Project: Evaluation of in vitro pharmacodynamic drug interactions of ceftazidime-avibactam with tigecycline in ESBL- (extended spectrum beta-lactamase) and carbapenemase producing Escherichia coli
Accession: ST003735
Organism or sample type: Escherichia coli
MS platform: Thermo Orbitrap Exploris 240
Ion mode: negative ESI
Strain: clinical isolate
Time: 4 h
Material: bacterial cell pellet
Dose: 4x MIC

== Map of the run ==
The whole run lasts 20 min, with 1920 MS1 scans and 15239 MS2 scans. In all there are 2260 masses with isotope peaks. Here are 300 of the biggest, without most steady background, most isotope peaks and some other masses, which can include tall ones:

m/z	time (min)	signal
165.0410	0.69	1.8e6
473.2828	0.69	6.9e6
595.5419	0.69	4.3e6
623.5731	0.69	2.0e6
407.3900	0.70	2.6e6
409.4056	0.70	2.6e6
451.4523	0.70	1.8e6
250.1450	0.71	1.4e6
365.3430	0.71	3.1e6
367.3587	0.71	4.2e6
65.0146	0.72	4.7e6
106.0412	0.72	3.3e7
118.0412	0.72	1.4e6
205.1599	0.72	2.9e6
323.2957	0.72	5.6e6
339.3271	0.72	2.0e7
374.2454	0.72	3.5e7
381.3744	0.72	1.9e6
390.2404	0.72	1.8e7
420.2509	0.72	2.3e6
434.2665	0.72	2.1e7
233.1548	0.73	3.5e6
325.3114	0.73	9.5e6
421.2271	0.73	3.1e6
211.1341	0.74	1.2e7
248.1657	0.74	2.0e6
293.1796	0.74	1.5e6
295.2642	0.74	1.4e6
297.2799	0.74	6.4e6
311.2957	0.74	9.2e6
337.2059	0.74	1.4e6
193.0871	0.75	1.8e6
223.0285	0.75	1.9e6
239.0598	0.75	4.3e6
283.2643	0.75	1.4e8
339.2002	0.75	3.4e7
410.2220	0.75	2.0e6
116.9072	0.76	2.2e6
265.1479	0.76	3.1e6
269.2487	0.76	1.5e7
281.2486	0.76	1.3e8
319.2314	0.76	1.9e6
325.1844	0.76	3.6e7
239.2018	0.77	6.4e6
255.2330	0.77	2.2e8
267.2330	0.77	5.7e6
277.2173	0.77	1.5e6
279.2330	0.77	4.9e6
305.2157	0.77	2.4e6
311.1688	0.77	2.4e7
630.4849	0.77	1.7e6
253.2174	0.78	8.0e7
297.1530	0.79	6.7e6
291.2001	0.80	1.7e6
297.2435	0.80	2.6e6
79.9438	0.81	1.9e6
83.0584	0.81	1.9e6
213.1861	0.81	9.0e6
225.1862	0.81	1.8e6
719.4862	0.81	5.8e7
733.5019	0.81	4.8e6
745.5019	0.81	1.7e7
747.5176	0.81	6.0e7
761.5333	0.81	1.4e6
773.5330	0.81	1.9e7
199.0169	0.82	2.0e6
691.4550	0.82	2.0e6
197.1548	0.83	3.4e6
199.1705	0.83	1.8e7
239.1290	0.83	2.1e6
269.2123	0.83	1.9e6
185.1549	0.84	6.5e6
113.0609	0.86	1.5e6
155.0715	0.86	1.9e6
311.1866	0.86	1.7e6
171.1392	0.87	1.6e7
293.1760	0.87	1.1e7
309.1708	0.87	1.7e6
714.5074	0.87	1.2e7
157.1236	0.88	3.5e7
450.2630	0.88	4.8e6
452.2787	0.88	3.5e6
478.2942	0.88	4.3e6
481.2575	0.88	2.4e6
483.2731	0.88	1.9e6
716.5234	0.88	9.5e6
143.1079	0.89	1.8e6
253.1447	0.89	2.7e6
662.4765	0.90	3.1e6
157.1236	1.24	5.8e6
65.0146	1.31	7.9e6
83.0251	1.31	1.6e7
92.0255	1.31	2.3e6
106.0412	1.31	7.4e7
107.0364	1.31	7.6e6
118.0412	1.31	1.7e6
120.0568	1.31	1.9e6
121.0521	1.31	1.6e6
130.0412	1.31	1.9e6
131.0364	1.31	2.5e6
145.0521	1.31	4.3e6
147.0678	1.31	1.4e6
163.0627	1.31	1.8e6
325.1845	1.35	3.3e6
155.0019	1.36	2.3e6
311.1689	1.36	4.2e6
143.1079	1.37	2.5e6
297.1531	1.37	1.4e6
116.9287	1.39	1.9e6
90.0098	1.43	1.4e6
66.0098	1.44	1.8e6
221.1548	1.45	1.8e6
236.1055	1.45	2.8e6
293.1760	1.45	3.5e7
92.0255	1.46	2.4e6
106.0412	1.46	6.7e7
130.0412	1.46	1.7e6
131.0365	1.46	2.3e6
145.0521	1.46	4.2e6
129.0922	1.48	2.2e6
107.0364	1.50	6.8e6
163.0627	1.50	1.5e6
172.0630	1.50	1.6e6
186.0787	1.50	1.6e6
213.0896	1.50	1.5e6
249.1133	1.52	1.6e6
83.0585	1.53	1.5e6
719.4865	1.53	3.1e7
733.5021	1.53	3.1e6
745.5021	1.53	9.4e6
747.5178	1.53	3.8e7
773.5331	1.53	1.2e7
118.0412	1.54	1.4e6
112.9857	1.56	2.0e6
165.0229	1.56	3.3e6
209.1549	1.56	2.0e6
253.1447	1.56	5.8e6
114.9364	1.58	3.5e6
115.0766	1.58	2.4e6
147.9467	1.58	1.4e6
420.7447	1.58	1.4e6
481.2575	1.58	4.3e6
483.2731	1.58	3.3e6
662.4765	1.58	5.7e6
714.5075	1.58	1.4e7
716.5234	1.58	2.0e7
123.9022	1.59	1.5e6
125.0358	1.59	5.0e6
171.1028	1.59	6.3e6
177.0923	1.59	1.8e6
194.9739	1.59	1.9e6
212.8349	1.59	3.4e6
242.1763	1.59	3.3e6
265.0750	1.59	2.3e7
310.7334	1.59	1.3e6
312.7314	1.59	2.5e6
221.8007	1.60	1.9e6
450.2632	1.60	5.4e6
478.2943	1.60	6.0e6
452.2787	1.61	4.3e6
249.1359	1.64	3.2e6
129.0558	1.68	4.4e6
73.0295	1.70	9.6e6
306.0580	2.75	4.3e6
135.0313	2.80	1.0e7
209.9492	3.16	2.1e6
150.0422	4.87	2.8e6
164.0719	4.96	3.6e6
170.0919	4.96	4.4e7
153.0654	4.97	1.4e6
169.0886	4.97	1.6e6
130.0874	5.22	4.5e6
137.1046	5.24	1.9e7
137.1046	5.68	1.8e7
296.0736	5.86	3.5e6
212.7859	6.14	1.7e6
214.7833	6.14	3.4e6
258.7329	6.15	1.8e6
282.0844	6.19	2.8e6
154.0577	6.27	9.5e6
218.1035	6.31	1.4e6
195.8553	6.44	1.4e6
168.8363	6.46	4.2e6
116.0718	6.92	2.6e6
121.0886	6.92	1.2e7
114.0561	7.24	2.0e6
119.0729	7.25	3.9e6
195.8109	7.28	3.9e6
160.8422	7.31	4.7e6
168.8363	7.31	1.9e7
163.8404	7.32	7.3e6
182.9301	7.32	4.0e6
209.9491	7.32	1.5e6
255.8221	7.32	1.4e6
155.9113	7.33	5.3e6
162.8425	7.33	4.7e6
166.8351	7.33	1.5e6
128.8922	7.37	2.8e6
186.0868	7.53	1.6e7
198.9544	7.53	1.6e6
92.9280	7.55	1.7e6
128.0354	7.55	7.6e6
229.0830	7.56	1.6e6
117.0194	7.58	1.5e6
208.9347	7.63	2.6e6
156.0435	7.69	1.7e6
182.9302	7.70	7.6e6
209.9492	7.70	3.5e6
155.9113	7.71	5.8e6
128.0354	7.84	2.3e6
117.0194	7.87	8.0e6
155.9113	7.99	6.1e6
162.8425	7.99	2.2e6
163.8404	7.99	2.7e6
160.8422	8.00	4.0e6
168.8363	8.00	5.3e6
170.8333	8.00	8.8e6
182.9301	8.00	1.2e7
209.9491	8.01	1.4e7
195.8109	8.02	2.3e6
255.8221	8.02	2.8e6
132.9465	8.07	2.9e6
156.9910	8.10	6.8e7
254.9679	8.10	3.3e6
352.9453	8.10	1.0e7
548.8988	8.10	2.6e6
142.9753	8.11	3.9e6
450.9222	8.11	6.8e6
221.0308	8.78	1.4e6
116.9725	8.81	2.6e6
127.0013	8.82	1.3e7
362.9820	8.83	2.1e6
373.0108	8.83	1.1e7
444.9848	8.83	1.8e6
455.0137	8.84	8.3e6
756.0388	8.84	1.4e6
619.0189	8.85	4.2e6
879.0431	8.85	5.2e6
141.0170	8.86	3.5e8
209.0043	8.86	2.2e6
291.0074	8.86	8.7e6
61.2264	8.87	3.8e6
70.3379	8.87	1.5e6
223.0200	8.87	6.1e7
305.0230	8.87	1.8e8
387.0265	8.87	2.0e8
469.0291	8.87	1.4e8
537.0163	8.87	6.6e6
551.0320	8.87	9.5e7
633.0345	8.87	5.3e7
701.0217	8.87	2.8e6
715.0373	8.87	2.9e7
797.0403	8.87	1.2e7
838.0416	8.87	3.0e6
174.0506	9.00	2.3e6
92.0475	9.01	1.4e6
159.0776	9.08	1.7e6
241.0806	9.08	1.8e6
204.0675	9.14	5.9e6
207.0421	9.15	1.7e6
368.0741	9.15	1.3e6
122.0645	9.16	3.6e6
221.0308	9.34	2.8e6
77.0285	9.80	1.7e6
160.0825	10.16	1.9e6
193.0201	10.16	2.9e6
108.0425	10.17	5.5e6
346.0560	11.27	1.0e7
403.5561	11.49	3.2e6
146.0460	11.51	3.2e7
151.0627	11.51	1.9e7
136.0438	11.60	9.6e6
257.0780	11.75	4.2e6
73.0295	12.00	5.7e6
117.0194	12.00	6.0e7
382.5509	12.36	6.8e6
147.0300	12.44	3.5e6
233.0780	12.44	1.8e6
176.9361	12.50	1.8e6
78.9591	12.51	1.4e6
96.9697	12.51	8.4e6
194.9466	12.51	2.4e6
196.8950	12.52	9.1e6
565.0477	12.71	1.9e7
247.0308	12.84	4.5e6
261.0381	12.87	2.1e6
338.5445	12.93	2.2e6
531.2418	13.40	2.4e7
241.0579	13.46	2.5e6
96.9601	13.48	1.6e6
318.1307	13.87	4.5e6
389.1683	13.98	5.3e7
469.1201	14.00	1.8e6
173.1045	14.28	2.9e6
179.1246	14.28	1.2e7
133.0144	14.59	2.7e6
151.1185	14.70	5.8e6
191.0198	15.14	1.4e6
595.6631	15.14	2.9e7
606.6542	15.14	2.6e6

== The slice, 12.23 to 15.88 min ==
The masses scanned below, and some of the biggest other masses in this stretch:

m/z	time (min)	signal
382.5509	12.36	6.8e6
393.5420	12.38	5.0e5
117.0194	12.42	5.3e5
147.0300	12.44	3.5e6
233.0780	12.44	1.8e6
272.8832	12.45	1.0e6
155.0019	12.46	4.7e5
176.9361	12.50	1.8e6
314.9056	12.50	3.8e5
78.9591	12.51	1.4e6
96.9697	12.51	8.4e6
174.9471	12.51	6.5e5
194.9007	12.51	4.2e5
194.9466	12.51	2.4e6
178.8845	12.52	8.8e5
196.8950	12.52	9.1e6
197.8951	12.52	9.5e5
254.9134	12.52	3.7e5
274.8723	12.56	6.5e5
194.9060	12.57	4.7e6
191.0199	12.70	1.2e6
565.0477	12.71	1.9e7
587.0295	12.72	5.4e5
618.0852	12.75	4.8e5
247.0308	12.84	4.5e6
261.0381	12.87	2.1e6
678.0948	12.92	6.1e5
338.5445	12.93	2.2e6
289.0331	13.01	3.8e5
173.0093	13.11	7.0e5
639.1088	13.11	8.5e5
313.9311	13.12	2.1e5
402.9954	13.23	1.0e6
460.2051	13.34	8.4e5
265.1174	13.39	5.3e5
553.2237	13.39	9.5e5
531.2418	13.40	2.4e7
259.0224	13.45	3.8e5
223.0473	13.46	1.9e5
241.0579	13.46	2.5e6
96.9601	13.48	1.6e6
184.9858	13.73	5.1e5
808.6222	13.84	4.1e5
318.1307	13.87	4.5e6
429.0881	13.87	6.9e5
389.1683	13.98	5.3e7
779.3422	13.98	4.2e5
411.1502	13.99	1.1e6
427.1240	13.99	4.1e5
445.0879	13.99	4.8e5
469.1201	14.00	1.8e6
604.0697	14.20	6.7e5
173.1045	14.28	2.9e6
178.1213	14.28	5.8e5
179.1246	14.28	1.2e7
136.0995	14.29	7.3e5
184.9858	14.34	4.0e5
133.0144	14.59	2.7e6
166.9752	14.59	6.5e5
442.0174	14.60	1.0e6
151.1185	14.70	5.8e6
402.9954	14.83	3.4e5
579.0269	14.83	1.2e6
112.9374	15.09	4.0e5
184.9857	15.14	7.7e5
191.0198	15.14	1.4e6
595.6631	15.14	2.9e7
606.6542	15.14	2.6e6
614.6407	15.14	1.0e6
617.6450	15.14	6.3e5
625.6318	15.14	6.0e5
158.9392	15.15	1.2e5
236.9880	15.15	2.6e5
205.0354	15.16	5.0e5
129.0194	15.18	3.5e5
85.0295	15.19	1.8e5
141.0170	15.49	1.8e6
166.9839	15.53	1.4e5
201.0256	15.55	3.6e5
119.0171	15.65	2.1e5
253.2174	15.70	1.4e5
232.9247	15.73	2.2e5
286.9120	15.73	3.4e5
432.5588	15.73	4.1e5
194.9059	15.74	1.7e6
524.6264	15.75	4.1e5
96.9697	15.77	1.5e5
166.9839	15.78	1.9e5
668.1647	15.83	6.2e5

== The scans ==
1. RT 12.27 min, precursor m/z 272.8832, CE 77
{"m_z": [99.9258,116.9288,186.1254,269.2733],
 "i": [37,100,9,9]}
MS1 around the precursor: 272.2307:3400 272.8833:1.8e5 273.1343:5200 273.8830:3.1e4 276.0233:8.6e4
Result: Reads as inorganic or metal-containing ion.

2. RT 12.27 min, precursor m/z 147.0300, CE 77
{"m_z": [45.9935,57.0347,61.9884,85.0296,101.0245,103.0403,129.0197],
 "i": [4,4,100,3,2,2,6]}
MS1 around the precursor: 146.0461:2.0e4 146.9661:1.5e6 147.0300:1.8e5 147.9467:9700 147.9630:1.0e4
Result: Composition C5H7O5-; not identified further. Some main peaks are unassigned, so the spectrum may be mixed. The spectrum may be mixed.

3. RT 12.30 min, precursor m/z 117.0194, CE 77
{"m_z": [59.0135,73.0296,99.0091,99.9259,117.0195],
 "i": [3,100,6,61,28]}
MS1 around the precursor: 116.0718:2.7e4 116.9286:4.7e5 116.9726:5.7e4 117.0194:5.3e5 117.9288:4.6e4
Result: [M-H]- of C4H6O4; a weak lead is Succinic acid, O=C(O)CCC(=O)O or something close to it. The spectrum may be mixed.
Assigned peaks:
  73.0296: C3H5O2- loss of CO2
  99.0091: C4H3O3- loss of H2O
  117.0195: C4H5O4- (precursor)
Possible structures for C4H6O4 [M-H]- (probability):
  Succinic acid, O=C(O)CCC(=O)O 0.31
  other 0.69

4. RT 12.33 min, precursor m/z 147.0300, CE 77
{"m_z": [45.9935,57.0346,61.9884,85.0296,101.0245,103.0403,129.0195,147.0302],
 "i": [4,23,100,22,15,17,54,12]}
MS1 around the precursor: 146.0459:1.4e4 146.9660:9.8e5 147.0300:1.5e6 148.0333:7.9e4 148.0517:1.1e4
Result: Composition C5H7O5-; not identified further.
Assigned peaks:
  57.0346: C3H5O- loss of C2H2O4
  85.0296: C4H5O2- loss of CH2O3
  101.0245: C4H5O3- loss of CH2O2
  103.0403: C4H7O3- loss of CO2
  129.0195: C5H5O4- loss of H2O
  147.0302: C5H7O5- (precursor)

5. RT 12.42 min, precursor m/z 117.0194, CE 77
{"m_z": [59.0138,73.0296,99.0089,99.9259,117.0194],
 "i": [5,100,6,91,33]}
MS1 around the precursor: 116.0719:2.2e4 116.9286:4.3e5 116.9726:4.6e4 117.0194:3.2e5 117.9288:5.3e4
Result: Tentatively Succinic acid, O=C(O)CCC(=O)O (C4H6O4, [M-H]-). The spectrum may be mixed.
Assigned peaks:
  59.0138: C2H3O2- loss of C2H2O2
  73.0296: C3H5O2- loss of CO2
  99.0089: C4H3O3- loss of H2O
  117.0194: C4H5O4- (precursor)
Possible structures for C4H6O4 [M-H]- (probability):
  Succinic acid, O=C(O)CCC(=O)O 0.60
  other 0.40

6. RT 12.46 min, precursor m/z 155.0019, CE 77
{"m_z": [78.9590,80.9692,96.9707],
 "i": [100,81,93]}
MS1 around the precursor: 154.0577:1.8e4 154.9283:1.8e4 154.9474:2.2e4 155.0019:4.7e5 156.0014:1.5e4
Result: Ion formula probably C3H7O5S-. This scan alone may not settle the call. Some main peaks are unassigned, so the spectrum may be mixed.

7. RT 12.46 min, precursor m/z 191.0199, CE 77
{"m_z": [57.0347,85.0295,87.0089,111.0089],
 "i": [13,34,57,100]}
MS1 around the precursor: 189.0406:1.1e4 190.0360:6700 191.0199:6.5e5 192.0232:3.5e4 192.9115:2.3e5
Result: Tentatively Citric acid, O=C(O)CC(O)(CC(=O)O)C(=O)O (C6H8O7, [M-H]-).
Assigned peaks:
  57.0347: C3H5O- loss of C3H2O6
  85.0295: C4H5O2- loss of C2H2O5
  87.0089: C3H3O3- loss of C3H4O4
  111.0089: C5H3O3- loss of CH4O4
Possible structures for C6H8O7 [M-H]- (probability):
  Citric acid, O=C(O)CC(O)(CC(=O)O)C(=O)O 0.52
  other 0.48

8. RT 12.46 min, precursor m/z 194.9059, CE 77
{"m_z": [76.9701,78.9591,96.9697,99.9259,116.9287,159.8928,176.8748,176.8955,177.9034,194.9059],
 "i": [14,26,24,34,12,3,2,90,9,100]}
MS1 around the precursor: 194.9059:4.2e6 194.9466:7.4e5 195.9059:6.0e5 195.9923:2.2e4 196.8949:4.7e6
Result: Reads as inorganic or metal-containing ion.

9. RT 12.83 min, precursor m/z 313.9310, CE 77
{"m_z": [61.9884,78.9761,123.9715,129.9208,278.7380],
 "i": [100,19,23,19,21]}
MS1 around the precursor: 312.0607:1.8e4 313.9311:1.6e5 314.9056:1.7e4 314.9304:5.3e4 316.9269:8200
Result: Reads as inorganic or metal-containing ion.

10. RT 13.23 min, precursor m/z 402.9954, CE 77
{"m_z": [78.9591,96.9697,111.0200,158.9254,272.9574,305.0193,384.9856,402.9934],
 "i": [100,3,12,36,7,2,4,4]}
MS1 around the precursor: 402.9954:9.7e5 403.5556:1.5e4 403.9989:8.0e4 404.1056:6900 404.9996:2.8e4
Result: Neutral formula C9H14N2O12P2 ([M-H]-); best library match Uridine 5'-diphosphate, SMILES O=P(O)(OCC1OC(n2ccc(=O)[nH]c2=O)C(O)C1O)OP(=O)(O)O.
Assigned peaks:
  78.9591: O3P- metaphosphate
  96.9697: H2O4P- dihydrogen phosphate
  111.0200: C4H3N2O2-
  272.9574: C5H7O9P2- loss of C4H6N2O3
  402.9934: C9H13N2O12P2- (precursor)

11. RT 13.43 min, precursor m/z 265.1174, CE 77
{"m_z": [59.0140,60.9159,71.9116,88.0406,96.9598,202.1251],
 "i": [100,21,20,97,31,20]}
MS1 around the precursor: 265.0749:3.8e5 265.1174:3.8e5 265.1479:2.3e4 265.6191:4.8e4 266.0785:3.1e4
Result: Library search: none. Formula: undetermined. The spectrum may be mixed.

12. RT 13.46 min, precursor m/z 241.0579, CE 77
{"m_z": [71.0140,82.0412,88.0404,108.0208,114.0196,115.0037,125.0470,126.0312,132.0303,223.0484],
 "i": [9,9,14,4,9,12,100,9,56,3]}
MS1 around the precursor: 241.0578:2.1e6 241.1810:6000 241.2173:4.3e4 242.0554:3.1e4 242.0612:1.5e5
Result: Likely formula C8H10N4O5 ([M-H]-, ion C8H9N4O5-).
Assigned peaks:
  71.0140: C3H3O2- loss of C5H6N4O3
  82.0412: C3H4N3- loss of C5H5NO5
  88.0404: C3H6NO2- loss of C5H3N3O3
  108.0208: C4H2N3O- loss of C4H7NO4
  114.0196: C4H4NO3- loss of C4H5N3O2
  115.0037: C4H3O4- loss of C4H6N4O
  125.0470: C4H5N4O- loss of C4H4O4
  126.0312: C4H4N3O2- loss of C4H5NO3
  132.0303: C4H6NO4- loss of C4H3N3O
Possible structures for C8H10N4O5 [M-H]- (probability):
  2-[[2-(1,2,4-triazol-1-yl)acetyl]amino]butanedioic acid, O=C(O)CC(NC(=O)Cn1cncn1)C(=O)O 0.38
  2-[[2-(triazol-1-yl)acetyl]amino]butanedioic acid, O=C(O)CC(NC(=O)Cn1ccnn1)C(=O)O 0.04
  other 0.58

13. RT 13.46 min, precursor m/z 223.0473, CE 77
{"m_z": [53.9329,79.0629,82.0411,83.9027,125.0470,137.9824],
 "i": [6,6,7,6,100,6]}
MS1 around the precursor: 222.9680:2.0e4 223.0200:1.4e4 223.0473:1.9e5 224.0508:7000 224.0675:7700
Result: Appears at about the same time as scan 12, and the two masses fit one molecule, C8H10N4O5, as [M-H]- there and [M-H-H2O]- here. The ion is then C8H7N4O4-.
Assigned peaks:
  82.0411: C3H4N3- loss of C5H3NO4
  125.0470: C4H5N4O- loss of C4H2O3
Possible structures for C8H8N4O4 [M-H]- (probability):
  2-(4,7-dioxo-3,5,6,8-tetrahydropteridin-6-yl)acetic acid, O=C(O)CC1Nc2c(nc[nH]c2=O)NC1=O 0.20
  other 0.80

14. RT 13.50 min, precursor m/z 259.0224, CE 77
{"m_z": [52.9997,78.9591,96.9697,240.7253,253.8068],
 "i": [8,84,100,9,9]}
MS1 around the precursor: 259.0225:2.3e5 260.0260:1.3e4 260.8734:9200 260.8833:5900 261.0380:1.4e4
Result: Likely formula C6H13O9P ([M-H]-, ion C6H12O9P-).
Assigned peaks:
  78.9591: O3P- loss of C6H12O6
  96.9697: H2O4P- loss of C6H10O5

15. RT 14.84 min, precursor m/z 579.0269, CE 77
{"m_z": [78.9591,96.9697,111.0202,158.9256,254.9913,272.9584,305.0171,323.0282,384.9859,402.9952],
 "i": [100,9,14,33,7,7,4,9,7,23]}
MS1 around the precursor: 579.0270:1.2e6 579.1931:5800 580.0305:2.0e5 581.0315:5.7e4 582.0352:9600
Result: Putatively Uridine 5'-diphosphoglucuronic acid (C15H22N2O18P2, [M-H]-): O=C(O)C1OC(OP(=O)(O)OP(=O)(O)OCC2OC(n3ccc(O)nc3=O)C(O)C2O)C(O)C(O)C1O Stereochemistry is not determined.
Assigned peaks:
  78.9591: O3P-
  96.9697: H2O4P-
  111.0202: C4H3N2O2-
  254.9913: C6H8O9P-
  323.0282: C9H12N2O9P-
  402.9952: C9H13N2O12P2- loss of C6H8O6

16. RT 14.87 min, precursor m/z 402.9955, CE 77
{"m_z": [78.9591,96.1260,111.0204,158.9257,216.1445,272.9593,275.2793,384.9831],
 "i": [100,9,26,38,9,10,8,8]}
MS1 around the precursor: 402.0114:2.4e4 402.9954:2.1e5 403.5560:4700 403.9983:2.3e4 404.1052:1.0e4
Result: Elutes with scan 15, whose fragments include this mass, so it may be a piece broken off in the ion source. Going by this scan only: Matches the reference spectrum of Uridine 5'-diphosphate. Formula C9H14N2O12P2, ion [M-H]-, structure O=c1ccn(C2OC(COP(=O)(O)OP(=O)(O)O)C(O)C2O)c(=O)[nH]1.
Assigned peaks:
  78.9591: O3P- metaphosphate
  111.0204: C4H3N2O2-
  272.9593: C8H5NO6P2-•

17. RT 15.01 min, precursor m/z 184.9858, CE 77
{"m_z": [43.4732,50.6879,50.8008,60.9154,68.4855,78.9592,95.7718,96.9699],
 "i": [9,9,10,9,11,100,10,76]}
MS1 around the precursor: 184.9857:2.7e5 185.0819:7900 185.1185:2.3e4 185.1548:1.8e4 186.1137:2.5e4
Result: Tentatively 2-phosphoglyceric acid, O=C(O)C(CO)OP(=O)(O)O (C3H7O7P, [M-H]-).
Assigned peaks:
  78.9592: O3P- loss of C3H6O4
  96.9699: H2O4P- loss of C3H4O3
Possible structures for C3H7O7P [M-H]- (probability):
  2-phosphoglyceric acid, O=C(O)C(CO)OP(=O)(O)O 0.58
  3-phosphoglyceric acid, O=C(O)C(O)COP(=O)(O)O 0.25
  phosphono 2,3-dihydroxypropanoate, O=C(OP(=O)(O)O)C(O)CO 0.07
  other 0.10

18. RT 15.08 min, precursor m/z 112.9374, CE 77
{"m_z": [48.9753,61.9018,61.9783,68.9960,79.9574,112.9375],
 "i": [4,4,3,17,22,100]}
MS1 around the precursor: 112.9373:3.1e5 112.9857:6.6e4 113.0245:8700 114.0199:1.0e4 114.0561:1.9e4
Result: Ion formula probably HO3S2-. Another ion of the same compound would help confirm this.
Assigned peaks:
  48.9753: HOS- loss of O2S
  112.9375: HO3S2- (precursor)

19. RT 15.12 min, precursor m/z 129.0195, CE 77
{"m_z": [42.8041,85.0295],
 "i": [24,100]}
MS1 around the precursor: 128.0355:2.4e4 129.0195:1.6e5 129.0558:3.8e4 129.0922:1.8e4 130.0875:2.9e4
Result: Likely formula C5H6O4 ([M-H]-, ion C5H5O4-). This scan alone may not settle the call.
Assigned peaks:
  85.0295: C4H5O2- loss of CO2
Possible structures for C5H6O4 [M-H]- (probability):
  Itaconic acid, C=C(CC(=O)O)C(=O)O 0.12
  other 0.88

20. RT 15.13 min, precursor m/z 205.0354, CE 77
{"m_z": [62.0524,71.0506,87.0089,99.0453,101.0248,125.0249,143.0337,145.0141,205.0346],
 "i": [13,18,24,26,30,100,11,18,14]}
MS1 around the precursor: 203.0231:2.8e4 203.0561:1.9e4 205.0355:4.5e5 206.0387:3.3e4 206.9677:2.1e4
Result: Composition C7H9O7-; not identified further. Class: Carboxylic acids and derivatives.
Assigned peaks:
  71.0506: C4H7O- loss of C3H2O6
  87.0089: C3H3O3- loss of C4H6O4
  99.0453: C5H7O2- loss of C2H2O5
  101.0248: C4H5O3- loss of C3H4O4
  125.0249: C6H5O3- loss of CH4O4
  145.0141: C5H5O5- loss of C2H4O2
  205.0346: C7H9O7- (precursor)

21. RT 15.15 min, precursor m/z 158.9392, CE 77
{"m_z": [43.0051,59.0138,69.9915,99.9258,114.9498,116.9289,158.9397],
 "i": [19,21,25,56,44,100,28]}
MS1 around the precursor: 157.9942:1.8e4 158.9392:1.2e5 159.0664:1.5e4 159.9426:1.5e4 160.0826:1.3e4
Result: Reads as metal adduct ion.

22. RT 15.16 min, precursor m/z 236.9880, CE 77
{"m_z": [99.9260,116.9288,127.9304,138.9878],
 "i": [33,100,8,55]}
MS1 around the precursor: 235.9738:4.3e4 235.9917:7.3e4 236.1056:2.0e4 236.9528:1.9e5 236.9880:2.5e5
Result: Reads as inorganic or metal-containing ion.

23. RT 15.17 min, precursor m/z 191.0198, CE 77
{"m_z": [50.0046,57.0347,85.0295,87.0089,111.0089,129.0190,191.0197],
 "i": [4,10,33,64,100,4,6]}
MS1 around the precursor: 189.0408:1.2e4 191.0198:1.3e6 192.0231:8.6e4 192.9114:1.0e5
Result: C6H8O7, seen as [M-H]-. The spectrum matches Citric acid, O=C(O)CC(O)(CC(=O)O)C(=O)O (MSI level 2).
Assigned peaks:
  57.0347: C3H5O- loss of C3H2O6
  85.0295: C4H5O2- loss of C2H2O5
  87.0089: C3H3O3- loss of C3H4O4
  111.0089: C5H3O3- loss of CH4O4
  129.0190: C5H5O4- loss of CH2O3
  191.0197: C6H7O7- (precursor)

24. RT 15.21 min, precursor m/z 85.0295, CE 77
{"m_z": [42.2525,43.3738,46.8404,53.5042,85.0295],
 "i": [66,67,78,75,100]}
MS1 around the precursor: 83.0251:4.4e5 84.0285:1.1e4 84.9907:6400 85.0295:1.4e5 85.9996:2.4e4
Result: Ion formula probably C4H5O2-. This scan alone may not settle the call. Some main peaks are unassigned, so the spectrum may be mixed.

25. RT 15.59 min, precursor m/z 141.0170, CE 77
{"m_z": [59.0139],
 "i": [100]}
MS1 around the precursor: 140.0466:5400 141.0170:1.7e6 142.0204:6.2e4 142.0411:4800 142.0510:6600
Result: Ion formula probably C4H6NaO4-. Another ion of the same compound would help confirm this.
Assigned peaks:
  59.0139: C2H3O2- loss of C2H3NaO2

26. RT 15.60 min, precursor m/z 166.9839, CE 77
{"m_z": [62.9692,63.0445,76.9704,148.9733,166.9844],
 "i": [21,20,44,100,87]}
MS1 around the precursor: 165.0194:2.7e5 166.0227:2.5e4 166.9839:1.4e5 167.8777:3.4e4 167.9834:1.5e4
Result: Reads as inorganic or metal-containing ion.

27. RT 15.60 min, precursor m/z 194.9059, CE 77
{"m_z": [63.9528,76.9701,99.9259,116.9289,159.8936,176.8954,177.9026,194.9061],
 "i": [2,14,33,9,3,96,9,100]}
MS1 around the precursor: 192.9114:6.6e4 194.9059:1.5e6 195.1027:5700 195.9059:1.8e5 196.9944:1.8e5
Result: Reads as inorganic or metal-containing ion.

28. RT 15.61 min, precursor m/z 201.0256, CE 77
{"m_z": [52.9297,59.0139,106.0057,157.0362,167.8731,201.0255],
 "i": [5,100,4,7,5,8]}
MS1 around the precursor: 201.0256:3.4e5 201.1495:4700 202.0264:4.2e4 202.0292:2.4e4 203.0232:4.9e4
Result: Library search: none. Ranked ion formulas (unconfirmed): C5H13O4S2- 0.08.

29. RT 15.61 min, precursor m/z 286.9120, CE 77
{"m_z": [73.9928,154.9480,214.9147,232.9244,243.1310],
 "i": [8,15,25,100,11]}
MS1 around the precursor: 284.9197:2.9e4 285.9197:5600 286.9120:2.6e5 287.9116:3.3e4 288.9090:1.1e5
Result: Reads as inorganic or metal-containing ion. This scan alone may not settle the call.

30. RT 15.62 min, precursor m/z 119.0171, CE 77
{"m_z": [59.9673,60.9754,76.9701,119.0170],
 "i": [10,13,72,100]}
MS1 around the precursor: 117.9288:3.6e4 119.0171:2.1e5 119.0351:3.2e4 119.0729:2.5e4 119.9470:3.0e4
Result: Ion formula probably C4H7O2S-.
Assigned peaks:
  60.9754: CHOS- loss of C3H6O
  76.9701: CHO2S- loss of C3H6
  119.0170: C4H7O2S- (precursor)

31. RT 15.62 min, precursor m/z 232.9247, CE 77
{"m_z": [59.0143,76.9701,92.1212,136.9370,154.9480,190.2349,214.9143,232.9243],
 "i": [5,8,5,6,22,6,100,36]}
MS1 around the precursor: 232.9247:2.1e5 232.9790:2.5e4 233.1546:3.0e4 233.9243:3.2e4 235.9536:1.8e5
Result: Reads as inorganic or metal-containing ion.

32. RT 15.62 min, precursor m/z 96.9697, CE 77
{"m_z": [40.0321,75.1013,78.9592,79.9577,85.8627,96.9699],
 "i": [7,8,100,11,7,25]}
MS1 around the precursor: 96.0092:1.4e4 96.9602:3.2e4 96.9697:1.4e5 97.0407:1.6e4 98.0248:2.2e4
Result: Ion formula probably CH2ClO3-. This scan alone may not settle the call.
Assigned peaks:
  78.9592: CClO2- loss of H2O
  96.9699: CH2ClO3- (precursor)
Possible structures for CH3ClO3 [M-H]- (probability):
  chloromethanetriol, OC(O)(O)Cl 0.21
  other 0.79

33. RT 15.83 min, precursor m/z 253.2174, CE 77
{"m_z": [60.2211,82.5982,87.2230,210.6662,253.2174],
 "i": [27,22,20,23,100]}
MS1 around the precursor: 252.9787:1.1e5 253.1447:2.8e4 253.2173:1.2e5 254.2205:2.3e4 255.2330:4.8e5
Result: Composition C16H29O2-; not identified further. This scan alone may not settle the call. The spectrum may be mixed.

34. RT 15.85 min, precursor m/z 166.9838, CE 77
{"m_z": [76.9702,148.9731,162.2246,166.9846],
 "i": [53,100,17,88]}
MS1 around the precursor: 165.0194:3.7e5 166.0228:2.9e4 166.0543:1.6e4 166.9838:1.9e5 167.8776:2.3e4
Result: Reads as inorganic or metal-containing ion.

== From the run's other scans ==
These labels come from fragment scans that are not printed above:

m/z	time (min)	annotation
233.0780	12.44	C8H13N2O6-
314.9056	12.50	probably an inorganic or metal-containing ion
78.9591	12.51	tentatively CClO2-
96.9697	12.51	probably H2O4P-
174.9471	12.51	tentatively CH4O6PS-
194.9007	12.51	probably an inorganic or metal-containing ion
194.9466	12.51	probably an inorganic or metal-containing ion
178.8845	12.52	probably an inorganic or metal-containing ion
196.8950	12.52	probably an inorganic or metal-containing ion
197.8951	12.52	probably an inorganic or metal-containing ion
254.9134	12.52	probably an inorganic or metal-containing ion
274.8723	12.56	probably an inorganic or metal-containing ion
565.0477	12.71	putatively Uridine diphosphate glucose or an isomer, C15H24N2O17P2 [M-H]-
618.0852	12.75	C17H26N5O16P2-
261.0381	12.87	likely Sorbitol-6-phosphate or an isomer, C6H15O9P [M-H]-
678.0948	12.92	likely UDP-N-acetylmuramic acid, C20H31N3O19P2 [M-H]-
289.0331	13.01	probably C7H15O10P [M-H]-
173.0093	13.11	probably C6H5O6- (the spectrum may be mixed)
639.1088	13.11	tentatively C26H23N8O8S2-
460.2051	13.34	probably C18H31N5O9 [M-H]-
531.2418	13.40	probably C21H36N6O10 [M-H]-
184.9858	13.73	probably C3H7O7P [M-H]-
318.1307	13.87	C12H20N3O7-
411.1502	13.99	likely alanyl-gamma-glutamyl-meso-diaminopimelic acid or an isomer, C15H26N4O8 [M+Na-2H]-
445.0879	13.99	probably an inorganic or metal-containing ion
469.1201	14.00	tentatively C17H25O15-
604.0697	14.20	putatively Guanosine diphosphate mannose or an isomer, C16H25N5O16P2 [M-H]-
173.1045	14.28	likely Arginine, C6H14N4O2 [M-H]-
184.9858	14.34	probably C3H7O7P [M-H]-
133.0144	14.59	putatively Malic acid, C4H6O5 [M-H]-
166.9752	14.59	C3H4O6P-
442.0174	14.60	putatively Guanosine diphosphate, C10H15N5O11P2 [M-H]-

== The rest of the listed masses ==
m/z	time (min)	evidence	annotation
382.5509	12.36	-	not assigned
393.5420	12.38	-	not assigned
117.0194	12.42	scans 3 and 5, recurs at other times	tentatively Succinic acid or an isomer, C4H6O4 [M-H]- (the spectrum may be mixed) (perhaps background, or a peak's tail)
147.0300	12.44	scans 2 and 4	probably C5H7O5- (the spectrum may be mixed)
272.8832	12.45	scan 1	probably an inorganic or metal-containing ion
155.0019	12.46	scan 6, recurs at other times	tentatively C3H7O5S- (the spectrum may be mixed) (perhaps background, or a peak's tail)
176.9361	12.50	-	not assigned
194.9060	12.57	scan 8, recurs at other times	probably an inorganic or metal-containing ion (perhaps background, or a peak's tail)
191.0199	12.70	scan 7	tentatively Citric acid, C6H8O7 [M-H]-
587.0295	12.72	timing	probably [M+Na-2H]- of the molecule that gives 565.0477 (putatively Uridine diphosphate glucose or an isomer)
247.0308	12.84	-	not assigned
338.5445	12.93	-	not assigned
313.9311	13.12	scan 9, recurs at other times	probably an inorganic or metal-containing ion (perhaps background, or a peak's tail)
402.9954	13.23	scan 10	putatively Uridine 5'-diphosphate, C9H14N2O12P2 [M-H]-
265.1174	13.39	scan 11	not assigned
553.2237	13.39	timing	probably [M+Na-2H]- of the molecule that gives 531.2418 (C21H36N6O10)
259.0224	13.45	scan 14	probably C6H13O9P [M-H]-
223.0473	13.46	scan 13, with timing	probably [M-H-H2O]- of the molecule that gives 241.0579 (C8H10N4O5)
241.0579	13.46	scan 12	probably C8H10N4O5 [M-H]-
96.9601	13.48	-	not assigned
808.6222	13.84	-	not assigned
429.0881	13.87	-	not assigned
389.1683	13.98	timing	probably [M-H]- of the molecule that gives 411.1502 (C15H26N4O8)
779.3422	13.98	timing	probably [2M-H]- of the molecule that gives 411.1502 (C15H26N4O8)
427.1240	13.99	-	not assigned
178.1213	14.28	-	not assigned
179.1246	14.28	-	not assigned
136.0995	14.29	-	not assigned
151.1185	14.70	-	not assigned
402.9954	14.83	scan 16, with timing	putatively Uridine 5'-diphosphate, C9H14N2O12P2 [M-H]-, though it may just be an in-source fragment of the molecule that gives 579.0269 (putatively Uridine 5'-diphosphoglucuronic acid or an isomer)
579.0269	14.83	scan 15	putatively Uridine 5'-diphosphoglucuronic acid or an isomer, C15H22N2O18P2 [M-H]-
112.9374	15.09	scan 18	tentatively HO3S2-
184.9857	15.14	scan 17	tentatively 2-phosphoglyceric acid, C3H7O7P [M-H]-
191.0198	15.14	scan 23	putatively Citric acid, C6H8O7 [M-H]-
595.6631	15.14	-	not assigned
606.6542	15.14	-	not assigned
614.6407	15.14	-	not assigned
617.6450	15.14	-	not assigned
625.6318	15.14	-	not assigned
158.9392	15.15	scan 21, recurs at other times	probably a metal adduct ion (perhaps background, or a peak's tail)
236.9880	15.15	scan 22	probably an inorganic or metal-containing ion
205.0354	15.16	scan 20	C7H9O7-
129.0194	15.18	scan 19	probably C5H6O4 [M-H]-
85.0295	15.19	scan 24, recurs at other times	tentatively C4H5O2- (the spectrum may be mixed) (perhaps background, or a peak's tail)
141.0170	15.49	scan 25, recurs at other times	tentatively C4H6NaO4- (perhaps background, or a peak's tail)
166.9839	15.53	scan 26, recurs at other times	probably an inorganic or metal-containing ion (perhaps background, or a peak's tail)
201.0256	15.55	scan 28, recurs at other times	not assigned (perhaps background, or a peak's tail)
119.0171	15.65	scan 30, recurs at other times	tentatively C4H7O2S- (perhaps background, or a peak's tail)
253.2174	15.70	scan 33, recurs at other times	probably C16H29O2- (the spectrum may be mixed) (perhaps background, or a peak's tail)
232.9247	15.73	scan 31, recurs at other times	probably an inorganic or metal-containing ion (perhaps background, or a peak's tail)
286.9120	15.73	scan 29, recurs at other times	probably an inorganic or metal-containing ion (perhaps background, or a peak's tail)
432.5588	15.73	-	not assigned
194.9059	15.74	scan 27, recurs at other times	probably an inorganic or metal-containing ion (perhaps background, or a peak's tail)
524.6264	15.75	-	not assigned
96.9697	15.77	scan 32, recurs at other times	tentatively CH2ClO3- (perhaps background, or a peak's tail)
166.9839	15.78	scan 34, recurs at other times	probably an inorganic or metal-containing ion (perhaps background, or a peak's tail)
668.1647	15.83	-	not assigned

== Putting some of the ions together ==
- At 12.71 min, 2 masses probably come from one molecule, putatively Uridine diphosphate glucose or an isomer (C15H24N2O17P2): 565.0477 [M-H]- and 587.0295 [M+Na-2H]-.
- At 13.40 min, 2 masses probably come from one molecule, C21H36N6O10: 531.2418 [M-H]- and 553.2237 [M+Na-2H]-.
- At 13.46 min, 2 masses probably come from one molecule, C8H10N4O5: 241.0579 [M-H]- and 223.0473 [M-H-H2O]-.
- At 13.99 min, 3 masses probably come from one molecule, likely alanyl-gamma-glutamyl-meso-diaminopimelic acid or an isomer (C15H26N4O8): 411.1502 [M+Na-2H]-, 389.1683 [M-H]- and 779.3422 [2M-H]-.